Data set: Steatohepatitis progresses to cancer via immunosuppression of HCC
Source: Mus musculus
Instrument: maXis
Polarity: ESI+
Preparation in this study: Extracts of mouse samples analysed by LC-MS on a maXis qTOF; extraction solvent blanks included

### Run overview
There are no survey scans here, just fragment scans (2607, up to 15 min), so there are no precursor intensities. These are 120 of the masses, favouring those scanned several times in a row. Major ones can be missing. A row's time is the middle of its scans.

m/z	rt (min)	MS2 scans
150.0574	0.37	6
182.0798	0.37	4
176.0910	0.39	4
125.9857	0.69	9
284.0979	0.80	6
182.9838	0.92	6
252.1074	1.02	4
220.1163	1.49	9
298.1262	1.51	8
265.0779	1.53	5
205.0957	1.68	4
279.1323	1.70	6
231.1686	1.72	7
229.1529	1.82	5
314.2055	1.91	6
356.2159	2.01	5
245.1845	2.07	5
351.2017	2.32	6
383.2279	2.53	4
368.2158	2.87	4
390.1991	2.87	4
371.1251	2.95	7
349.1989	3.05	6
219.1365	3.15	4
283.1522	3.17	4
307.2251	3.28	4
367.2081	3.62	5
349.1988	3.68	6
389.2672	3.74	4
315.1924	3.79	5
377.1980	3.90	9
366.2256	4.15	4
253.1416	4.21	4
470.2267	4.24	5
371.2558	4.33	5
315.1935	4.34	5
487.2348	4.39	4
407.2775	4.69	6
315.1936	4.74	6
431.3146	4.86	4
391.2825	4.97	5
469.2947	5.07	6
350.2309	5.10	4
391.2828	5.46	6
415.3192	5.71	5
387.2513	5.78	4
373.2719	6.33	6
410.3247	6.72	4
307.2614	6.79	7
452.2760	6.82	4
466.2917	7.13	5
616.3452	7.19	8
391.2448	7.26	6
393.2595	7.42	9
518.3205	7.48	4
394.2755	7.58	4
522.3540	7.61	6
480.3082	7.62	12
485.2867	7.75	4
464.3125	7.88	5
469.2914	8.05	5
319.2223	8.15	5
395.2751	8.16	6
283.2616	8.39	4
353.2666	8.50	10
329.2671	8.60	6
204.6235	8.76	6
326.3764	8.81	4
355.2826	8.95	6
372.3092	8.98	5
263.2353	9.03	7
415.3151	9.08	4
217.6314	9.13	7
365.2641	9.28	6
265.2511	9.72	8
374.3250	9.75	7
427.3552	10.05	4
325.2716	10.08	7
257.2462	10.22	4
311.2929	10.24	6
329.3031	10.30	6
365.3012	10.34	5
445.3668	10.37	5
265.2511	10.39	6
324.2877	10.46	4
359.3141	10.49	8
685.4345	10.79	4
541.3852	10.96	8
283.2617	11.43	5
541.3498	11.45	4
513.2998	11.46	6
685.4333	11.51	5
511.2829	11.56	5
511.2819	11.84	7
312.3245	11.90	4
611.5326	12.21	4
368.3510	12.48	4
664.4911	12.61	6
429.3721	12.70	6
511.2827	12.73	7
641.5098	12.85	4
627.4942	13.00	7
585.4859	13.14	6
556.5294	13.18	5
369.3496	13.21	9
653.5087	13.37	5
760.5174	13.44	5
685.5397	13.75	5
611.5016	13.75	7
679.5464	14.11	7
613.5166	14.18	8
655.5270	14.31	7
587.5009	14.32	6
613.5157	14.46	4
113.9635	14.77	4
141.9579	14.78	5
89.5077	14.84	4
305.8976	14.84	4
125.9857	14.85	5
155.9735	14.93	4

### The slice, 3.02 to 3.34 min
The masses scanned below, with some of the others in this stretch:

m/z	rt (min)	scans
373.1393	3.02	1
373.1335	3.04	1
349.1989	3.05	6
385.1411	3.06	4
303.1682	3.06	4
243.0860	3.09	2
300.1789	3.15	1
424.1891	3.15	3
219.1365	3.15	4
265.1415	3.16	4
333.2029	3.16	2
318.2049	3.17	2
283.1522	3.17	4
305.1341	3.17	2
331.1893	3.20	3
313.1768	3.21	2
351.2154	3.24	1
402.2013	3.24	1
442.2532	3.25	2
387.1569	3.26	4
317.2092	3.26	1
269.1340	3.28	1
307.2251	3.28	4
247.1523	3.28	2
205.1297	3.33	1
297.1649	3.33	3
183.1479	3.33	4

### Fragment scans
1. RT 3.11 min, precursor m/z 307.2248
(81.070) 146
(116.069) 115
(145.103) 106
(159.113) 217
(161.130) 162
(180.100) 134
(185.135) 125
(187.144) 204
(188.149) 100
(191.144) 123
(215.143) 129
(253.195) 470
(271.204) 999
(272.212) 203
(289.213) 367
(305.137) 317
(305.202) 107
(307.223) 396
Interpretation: Ion formula C19H31O3+; adduct and structure open.
Candidates for C19H30O3 [M+H]+, with the chance of each: CC12CC(O)C3C(CCC4CC(O)CCC43C)C1CCC2=O: 0.33 | 3beta,7alpha-dihydroxy-5alpha-androstan-17-one, CC12CCC3C(C(O)CC4CC(O)CCC43C)C1CCC2=O: 0.09 | beta-AET, CC12CCC(O)CC1=CC(O)C1C2CCC2(C)C(O)CCC12: 0.08 | something else: 0.50
Annotated peaks: 307.223 = precursor | 289.213 = C19H29O2+ (H2O lost) | 271.204 = C19H27O+ (2 H2O lost) | 253.195 = C19H25+ (3 H2O lost) | 191.144 = C13H19O+ | 81.070 = C6H9+

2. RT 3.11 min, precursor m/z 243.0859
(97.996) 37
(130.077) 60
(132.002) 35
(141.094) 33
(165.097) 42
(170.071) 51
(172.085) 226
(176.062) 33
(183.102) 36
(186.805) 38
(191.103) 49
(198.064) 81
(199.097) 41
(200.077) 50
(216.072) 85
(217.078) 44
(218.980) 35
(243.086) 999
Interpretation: [M+H]+ of C12H10N4O2; best candidate, uncertain: lumichrome, Cc1cc2nc3[nH]c(=O)[nH]c(=O)c3nc2cc1C.

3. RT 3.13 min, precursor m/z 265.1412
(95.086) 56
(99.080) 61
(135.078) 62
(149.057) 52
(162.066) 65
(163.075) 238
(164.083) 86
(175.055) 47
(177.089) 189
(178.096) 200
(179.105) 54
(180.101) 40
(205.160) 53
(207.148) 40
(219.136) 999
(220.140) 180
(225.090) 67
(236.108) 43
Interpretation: Ion formula C15H21O4+; adduct and structure open.
Annotated peaks: 219.136 = C14H19O2+ (CH2O2 lost) | 179.105 = C11H15O2+ (C4H6O2 lost) | 177.089 = C11H13O2+ (C4H8O2 lost) | 163.075 = C10H11O2+ | 135.078 = C9H11O+ | 99.080 = C6H11O+ | 95.086 = C7H11+

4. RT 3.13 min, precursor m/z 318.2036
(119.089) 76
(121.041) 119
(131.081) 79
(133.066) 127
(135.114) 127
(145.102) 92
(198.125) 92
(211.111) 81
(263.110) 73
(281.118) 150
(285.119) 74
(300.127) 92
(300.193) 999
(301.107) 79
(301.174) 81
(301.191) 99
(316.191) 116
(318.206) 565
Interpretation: Tentative composition C19H28NO3+.
Annotated peaks: 318.206 = precursor | 300.193 = C19H26NO2+ (H2O lost) | 145.102 = C11H13+ | 133.066 = C9H9O+

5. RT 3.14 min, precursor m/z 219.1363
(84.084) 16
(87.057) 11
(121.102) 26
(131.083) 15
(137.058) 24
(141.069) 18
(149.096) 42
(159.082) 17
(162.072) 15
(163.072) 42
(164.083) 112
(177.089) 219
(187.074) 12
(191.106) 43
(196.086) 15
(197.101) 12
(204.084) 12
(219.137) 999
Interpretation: Tentative composition C14H19O2+.
Annotated peaks: 219.137 = precursor | 191.106 = C12H15O2+ (C2H4 lost) | 177.089 = C11H13O2+ (C3H6 lost) | 149.096 = C10H13O+ (C4H6O lost) | 141.069 = C11H9+ | 137.058 = C8H9O2+ (C6H10 lost) | 121.102 = C9H13+ (C5H6O2 lost)

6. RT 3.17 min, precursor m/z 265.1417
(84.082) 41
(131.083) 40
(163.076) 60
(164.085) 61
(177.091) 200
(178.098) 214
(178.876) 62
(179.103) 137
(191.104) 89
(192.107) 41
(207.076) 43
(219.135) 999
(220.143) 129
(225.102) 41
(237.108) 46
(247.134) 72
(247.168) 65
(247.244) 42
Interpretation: Ion formula C15H21O4+; adduct and structure open. A better scan would help confirm this.

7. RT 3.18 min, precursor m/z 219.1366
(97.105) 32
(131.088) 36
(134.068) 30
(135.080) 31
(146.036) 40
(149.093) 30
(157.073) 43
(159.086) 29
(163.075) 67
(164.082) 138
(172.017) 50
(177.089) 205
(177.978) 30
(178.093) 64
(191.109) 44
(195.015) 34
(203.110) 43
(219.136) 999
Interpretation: Tentative composition C14H19O2+.

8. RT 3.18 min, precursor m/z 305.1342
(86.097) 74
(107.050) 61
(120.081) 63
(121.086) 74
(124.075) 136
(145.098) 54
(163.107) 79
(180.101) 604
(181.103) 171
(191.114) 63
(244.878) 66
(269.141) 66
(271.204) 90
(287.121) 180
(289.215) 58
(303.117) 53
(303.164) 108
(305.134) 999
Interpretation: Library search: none. Ranked ion formulas (unconfirmed): C12H21N2O7+, score 0.27. By mass alone: 120.081 C8H10N+, 86.097 C5H12N+.

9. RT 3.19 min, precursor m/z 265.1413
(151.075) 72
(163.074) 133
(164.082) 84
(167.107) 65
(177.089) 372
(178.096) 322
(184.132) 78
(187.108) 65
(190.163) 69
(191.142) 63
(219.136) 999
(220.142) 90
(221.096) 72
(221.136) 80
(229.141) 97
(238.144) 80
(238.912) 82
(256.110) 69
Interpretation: Ion C15H21O4+, likely [M+H]+ of C15H20O4; structure open.
Annotated peaks: 219.136 = C14H19O2+ (CH2O2 lost) | 191.142 = C13H19O+ (C2H2O3 lost) | 177.089 = C11H13O2+ (C4H8O2 lost) | 167.107 = C10H15O2+ (C5H6O2 lost) | 163.074 = C10H11O2+ | 151.075 = C9H11O2+

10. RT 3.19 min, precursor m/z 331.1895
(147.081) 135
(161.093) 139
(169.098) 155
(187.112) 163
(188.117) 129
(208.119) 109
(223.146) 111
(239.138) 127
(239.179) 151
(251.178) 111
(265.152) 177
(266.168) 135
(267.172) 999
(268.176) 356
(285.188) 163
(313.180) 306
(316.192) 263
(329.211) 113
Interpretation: Ion C20H27O4+, likely [M+H]+ of C20H26O4; structure open.
Annotated peaks: 313.180 = C20H25O3+ (H2O lost) | 267.172 = C19H23O+ (CH2O2 + H2O lost) | 251.178 = C19H23+ (CH4O4 lost) | 239.179 = C18H23+ (C2H4O4 lost) | 223.146 = C17H19+ | 187.112 = C13H15O+ | 147.081 = C10H11O+

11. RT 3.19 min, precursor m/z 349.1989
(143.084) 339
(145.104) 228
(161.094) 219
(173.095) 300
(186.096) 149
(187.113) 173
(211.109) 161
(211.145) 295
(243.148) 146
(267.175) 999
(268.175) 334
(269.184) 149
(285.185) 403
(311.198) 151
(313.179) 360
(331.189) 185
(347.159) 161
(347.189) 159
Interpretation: Ion C20H29O5+, likely [M+H]+ of C20H28O5; structure open.

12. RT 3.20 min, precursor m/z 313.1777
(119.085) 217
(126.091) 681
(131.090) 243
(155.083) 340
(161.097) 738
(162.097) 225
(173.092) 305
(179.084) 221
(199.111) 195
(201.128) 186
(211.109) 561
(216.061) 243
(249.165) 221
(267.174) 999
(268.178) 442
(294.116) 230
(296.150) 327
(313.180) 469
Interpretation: Tentative composition C20H25O3+. Much of the strong signal is not assigned to this ion.

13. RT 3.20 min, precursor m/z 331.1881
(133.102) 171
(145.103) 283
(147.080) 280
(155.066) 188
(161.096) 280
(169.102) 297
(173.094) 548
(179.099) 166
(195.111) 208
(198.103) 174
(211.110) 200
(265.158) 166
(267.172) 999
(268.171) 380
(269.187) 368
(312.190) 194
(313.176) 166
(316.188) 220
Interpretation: Ion formula C20H27O4+; adduct and structure open.

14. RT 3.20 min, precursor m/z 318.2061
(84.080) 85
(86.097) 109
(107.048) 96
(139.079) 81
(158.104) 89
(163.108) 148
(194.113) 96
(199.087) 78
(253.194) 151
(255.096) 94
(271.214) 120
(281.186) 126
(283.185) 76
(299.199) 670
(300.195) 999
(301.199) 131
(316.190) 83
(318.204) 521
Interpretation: Tentative composition C19H28NO3+. A better scan would help confirm this.

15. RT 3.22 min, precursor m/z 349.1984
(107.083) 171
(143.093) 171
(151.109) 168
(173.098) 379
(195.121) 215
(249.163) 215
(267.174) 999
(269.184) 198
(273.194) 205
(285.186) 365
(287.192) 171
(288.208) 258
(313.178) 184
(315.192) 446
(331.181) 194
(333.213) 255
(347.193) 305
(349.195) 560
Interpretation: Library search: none. Formula: undetermined. Losses from the precursor: 2 H2O to 313.178.

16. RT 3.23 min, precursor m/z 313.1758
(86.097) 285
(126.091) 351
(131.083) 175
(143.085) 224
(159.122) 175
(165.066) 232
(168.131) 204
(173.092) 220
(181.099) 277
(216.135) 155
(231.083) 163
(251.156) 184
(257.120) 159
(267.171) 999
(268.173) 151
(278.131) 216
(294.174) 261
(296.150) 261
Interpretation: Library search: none. Formula: undetermined. Losses from the precursor: NH3 to 296.150, CH2O2 to 267.171. By mass alone: 143.085 C11H11+, 86.097 C5H12N+.

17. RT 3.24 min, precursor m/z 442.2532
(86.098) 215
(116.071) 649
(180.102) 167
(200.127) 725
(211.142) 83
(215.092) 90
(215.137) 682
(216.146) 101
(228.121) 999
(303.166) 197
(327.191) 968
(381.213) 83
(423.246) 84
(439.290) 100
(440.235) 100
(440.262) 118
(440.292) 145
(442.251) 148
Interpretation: [M+H]+ of C21H35N3O7; a weak lead is COC(=O)CCC(=O)NC(CC(C)C)C(=O)NC(C(=O)N1CCCC1C(=O)O)C(C)C or something close to it. Class: Carboxylic acids and derivatives.
Candidates for C21H35N3O7 [M+H]+, with the chance of each: COC(=O)CCC(=O)NC(CC(C)C)C(=O)NC(C(=O)N1CCCC1C(=O)O)C(C)C: 0.11 | CC(C)CC(NC(=O)CCCC(=O)O)C(=O)NC(C(=O)N1CCCC1C(=O)O)C(C)C (in silico): 0.03 | something else: 0.86
Annotated peaks: 442.251 = precursor | 327.191 = C16H27N2O5+ | 228.121 = C11H18NO4+ | 215.137 = C10H19N2O3+ | 215.092 = C10H15O5+ | 211.142 = C11H19N2O2+ | 200.127 = C10H18NO3+ | 180.102 = C10H14NO2+ | 116.071 = C5H10NO2+ | 86.098 = C5H12N+

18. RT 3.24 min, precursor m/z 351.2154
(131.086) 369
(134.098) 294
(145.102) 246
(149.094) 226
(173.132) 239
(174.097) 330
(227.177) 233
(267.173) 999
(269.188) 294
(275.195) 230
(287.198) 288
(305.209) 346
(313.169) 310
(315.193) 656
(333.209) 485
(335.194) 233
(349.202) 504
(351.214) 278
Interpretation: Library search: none. Formula: undetermined. Losses from the precursor: 2 H2O to 315.193, CH2O2 to 305.209, CH2O2 + H2O to 287.198. By mass alone: 145.102 C11H13+, 131.086 C10H11+.

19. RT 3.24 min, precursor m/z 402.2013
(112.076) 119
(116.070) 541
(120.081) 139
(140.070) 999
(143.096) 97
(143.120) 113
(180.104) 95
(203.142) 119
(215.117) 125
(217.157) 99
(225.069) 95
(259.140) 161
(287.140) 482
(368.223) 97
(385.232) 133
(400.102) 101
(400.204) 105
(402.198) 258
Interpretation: Ion C21H28N3O5+, likely [M+H]+ of C21H27N3O5; structure open. A better scan would help confirm this.
Annotated peaks: 402.198 = precursor | 287.140 = C16H19N2O3+ | 217.157 = C15H21O+ | 215.117 = C13H15N2O+ | 203.142 = C14H19O+ | 140.070 = C7H10NO2+ | 120.081 = C8H10N+ | 116.070 = C5H10NO2+ | 112.076 = C6H10NO+

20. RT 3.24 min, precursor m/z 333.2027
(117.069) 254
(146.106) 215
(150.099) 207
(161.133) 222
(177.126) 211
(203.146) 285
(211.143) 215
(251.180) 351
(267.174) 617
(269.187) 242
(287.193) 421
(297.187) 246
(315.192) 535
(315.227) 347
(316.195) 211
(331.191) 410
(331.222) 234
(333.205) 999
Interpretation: Ion C20H29O4+, likely [M+H]+ of C20H28O4; structure open.

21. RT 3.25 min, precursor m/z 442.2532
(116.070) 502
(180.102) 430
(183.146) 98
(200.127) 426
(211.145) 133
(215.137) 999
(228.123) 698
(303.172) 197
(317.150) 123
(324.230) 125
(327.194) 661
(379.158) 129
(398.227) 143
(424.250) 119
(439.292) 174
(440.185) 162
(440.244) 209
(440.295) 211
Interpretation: [M+H]+ of C21H35N3O7; a weak lead is COC(=O)CCC(=O)NC(CC(C)C)C(=O)NC(C(=O)N1CCCC1C(=O)O)C(C)C or something close to it. Class: Carboxylic acids and derivatives.
Candidates for C21H35N3O7 [M+H]+, with the chance of each: COC(=O)CCC(=O)NC(CC(C)C)C(=O)NC(C(=O)N1CCCC1C(=O)O)C(C)C: 0.11 | CC(C)CC(NC(=O)CCCC(=O)O)C(=O)NC(C(=O)N1CCCC1C(=O)O)C(C)C (in silico): 0.03 | something else: 0.86
Annotated peaks: 398.227 = C19H32N3O6+ (C2H4O lost) | 324.230 = C17H30N3O3+ | 228.123 = C11H18NO4+ | 215.137 = C10H19N2O3+ | 211.145 = C11H19N2O2+ | 200.127 = C10H18NO3+ | 180.102 = C10H14NO2+ | 116.070 = C5H10NO2+

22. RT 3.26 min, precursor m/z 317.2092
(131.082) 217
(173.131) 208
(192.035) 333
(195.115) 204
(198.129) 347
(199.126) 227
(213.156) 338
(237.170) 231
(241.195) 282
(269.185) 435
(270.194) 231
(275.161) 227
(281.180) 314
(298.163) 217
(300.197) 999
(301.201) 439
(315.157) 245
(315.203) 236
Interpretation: Tentative composition C20H29O3+. Much of the strong signal is not assigned to this ion.

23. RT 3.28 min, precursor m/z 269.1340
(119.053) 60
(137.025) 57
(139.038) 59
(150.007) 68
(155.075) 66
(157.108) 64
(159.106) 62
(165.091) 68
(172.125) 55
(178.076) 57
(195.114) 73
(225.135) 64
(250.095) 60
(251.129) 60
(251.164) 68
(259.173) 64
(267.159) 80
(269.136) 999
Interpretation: Ion formula C12H22NaO5+; adduct and structure open. Another ion of the same compound would help confirm this.

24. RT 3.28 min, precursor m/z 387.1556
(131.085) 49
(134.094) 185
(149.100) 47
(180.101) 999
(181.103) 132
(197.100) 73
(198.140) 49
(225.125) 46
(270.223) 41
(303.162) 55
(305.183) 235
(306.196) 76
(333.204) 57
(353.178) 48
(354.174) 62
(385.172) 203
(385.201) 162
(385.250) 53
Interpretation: Tentative composition C20H28KO5+. Another ion of the same compound would help confirm this.

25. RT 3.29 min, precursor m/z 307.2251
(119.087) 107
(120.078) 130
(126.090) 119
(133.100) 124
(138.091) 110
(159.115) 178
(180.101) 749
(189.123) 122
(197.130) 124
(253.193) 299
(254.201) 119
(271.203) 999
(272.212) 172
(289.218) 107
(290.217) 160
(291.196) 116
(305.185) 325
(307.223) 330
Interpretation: Tentative composition C19H31O3+.
Candidates for C19H30O3 [M+H]+, with the chance of each: CC12CC(O)C3C(CCC4CC(O)CCC43C)C1CCC2=O: 0.33 | CC12CC(O)C(O)CC1=CCC1C2CCC2(C)C(O)CCC12: 0.07 | 3beta,7alpha-dihydroxy-5alpha-androstan-17-one, CC12CCC3C(C(O)CC4CC(O)CCC43C)C1CCC2=O: 0.07 | something else: 0.53
Annotated peaks: 307.223 = precursor | 291.196 = C18H27O3+ (CH4 lost) | 289.218 = C19H29O2+ (H2O lost) | 271.203 = C19H27O+ (2 H2O lost) | 253.193 = C19H25+ (3 H2O lost) | 159.115 = C12H15+ | 133.100 = C10H13+ | 119.087 = C9H11+

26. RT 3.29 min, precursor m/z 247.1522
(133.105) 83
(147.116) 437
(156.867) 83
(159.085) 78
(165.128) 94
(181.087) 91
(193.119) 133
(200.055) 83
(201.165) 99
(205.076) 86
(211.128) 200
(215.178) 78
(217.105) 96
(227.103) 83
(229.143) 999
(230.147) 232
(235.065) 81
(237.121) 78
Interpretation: Tentative composition C12H23O5+.
Annotated peaks: 229.143 = C12H21O4+ (H2O lost) | 217.105 = C10H17O5+ (C2H6 lost) | 165.128 = C11H17O+ | 147.116 = C11H15+

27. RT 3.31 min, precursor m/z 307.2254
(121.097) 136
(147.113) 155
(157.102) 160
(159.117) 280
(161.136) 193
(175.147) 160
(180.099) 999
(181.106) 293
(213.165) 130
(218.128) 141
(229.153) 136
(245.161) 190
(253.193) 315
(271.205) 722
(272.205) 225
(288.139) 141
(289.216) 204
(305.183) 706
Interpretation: Tentative composition C19H31O3+. Much of the strong signal is not assigned to this ion.

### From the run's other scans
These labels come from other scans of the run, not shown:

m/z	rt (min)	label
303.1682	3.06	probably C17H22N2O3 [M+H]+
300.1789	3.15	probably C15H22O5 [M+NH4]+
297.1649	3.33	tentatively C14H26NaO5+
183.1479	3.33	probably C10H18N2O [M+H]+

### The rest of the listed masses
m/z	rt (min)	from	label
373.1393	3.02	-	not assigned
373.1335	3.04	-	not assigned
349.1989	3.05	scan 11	probably C20H28O5 [M+H]+
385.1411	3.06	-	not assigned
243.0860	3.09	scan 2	tentatively lumichrome, C12H10N4O2 [M+H]+
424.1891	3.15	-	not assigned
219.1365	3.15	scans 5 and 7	tentatively C14H19O2+
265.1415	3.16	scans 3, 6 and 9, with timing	probably [M+H-H2O]+ of the molecule that gives 300.1789 (C15H22O5)
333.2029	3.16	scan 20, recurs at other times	probably C20H28O4 [M+H]+ (perhaps background, or a peak's tail)
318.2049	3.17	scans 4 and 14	tentatively C19H28NO3+
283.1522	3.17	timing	probably [M+H]+ of the molecule that gives 300.1789 (C15H22O5)
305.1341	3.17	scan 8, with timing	probably [M+Na]+ of the molecule that gives 300.1789 (C15H22O5)
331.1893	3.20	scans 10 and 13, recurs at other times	probably C20H26O4 [M+H]+ (perhaps background, or a peak's tail)
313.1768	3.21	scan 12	tentatively C20H25O3+ (the spectrum may be mixed)
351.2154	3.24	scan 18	not assigned
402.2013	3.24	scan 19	probably C21H27N3O5 [M+H]+
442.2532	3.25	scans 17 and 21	tentatively COC(=O)CCC(=O)NC(CC(C)C)C(=O)NC(C(=O)N1CCCC1C(=O)O)C(C)C or an isomer, C21H35N3O7 [M+H]+
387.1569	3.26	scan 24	tentatively C20H28KO5+
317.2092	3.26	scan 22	tentatively C20H29O3+ (the spectrum may be mixed)
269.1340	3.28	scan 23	probably C12H22NaO5+
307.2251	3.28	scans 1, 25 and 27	C19H31O3+
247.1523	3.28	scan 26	tentatively C12H23O5+
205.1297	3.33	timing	probably [M+Na]+ of the molecule that gives 183.1479 (C10H18N2O)

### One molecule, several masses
- At 3.15 min, 4 masses probably come from one molecule, C15H22O5: 300.1789 [M+NH4]+, 283.1522 [M+H]+, 305.1341 [M+Na]+ and 265.1415 [M+H-H2O]+.
- At 3.33 min, 2 masses probably come from one molecule, C10H18N2O: 183.1479 [M+H]+ and 205.1297 [M+Na]+.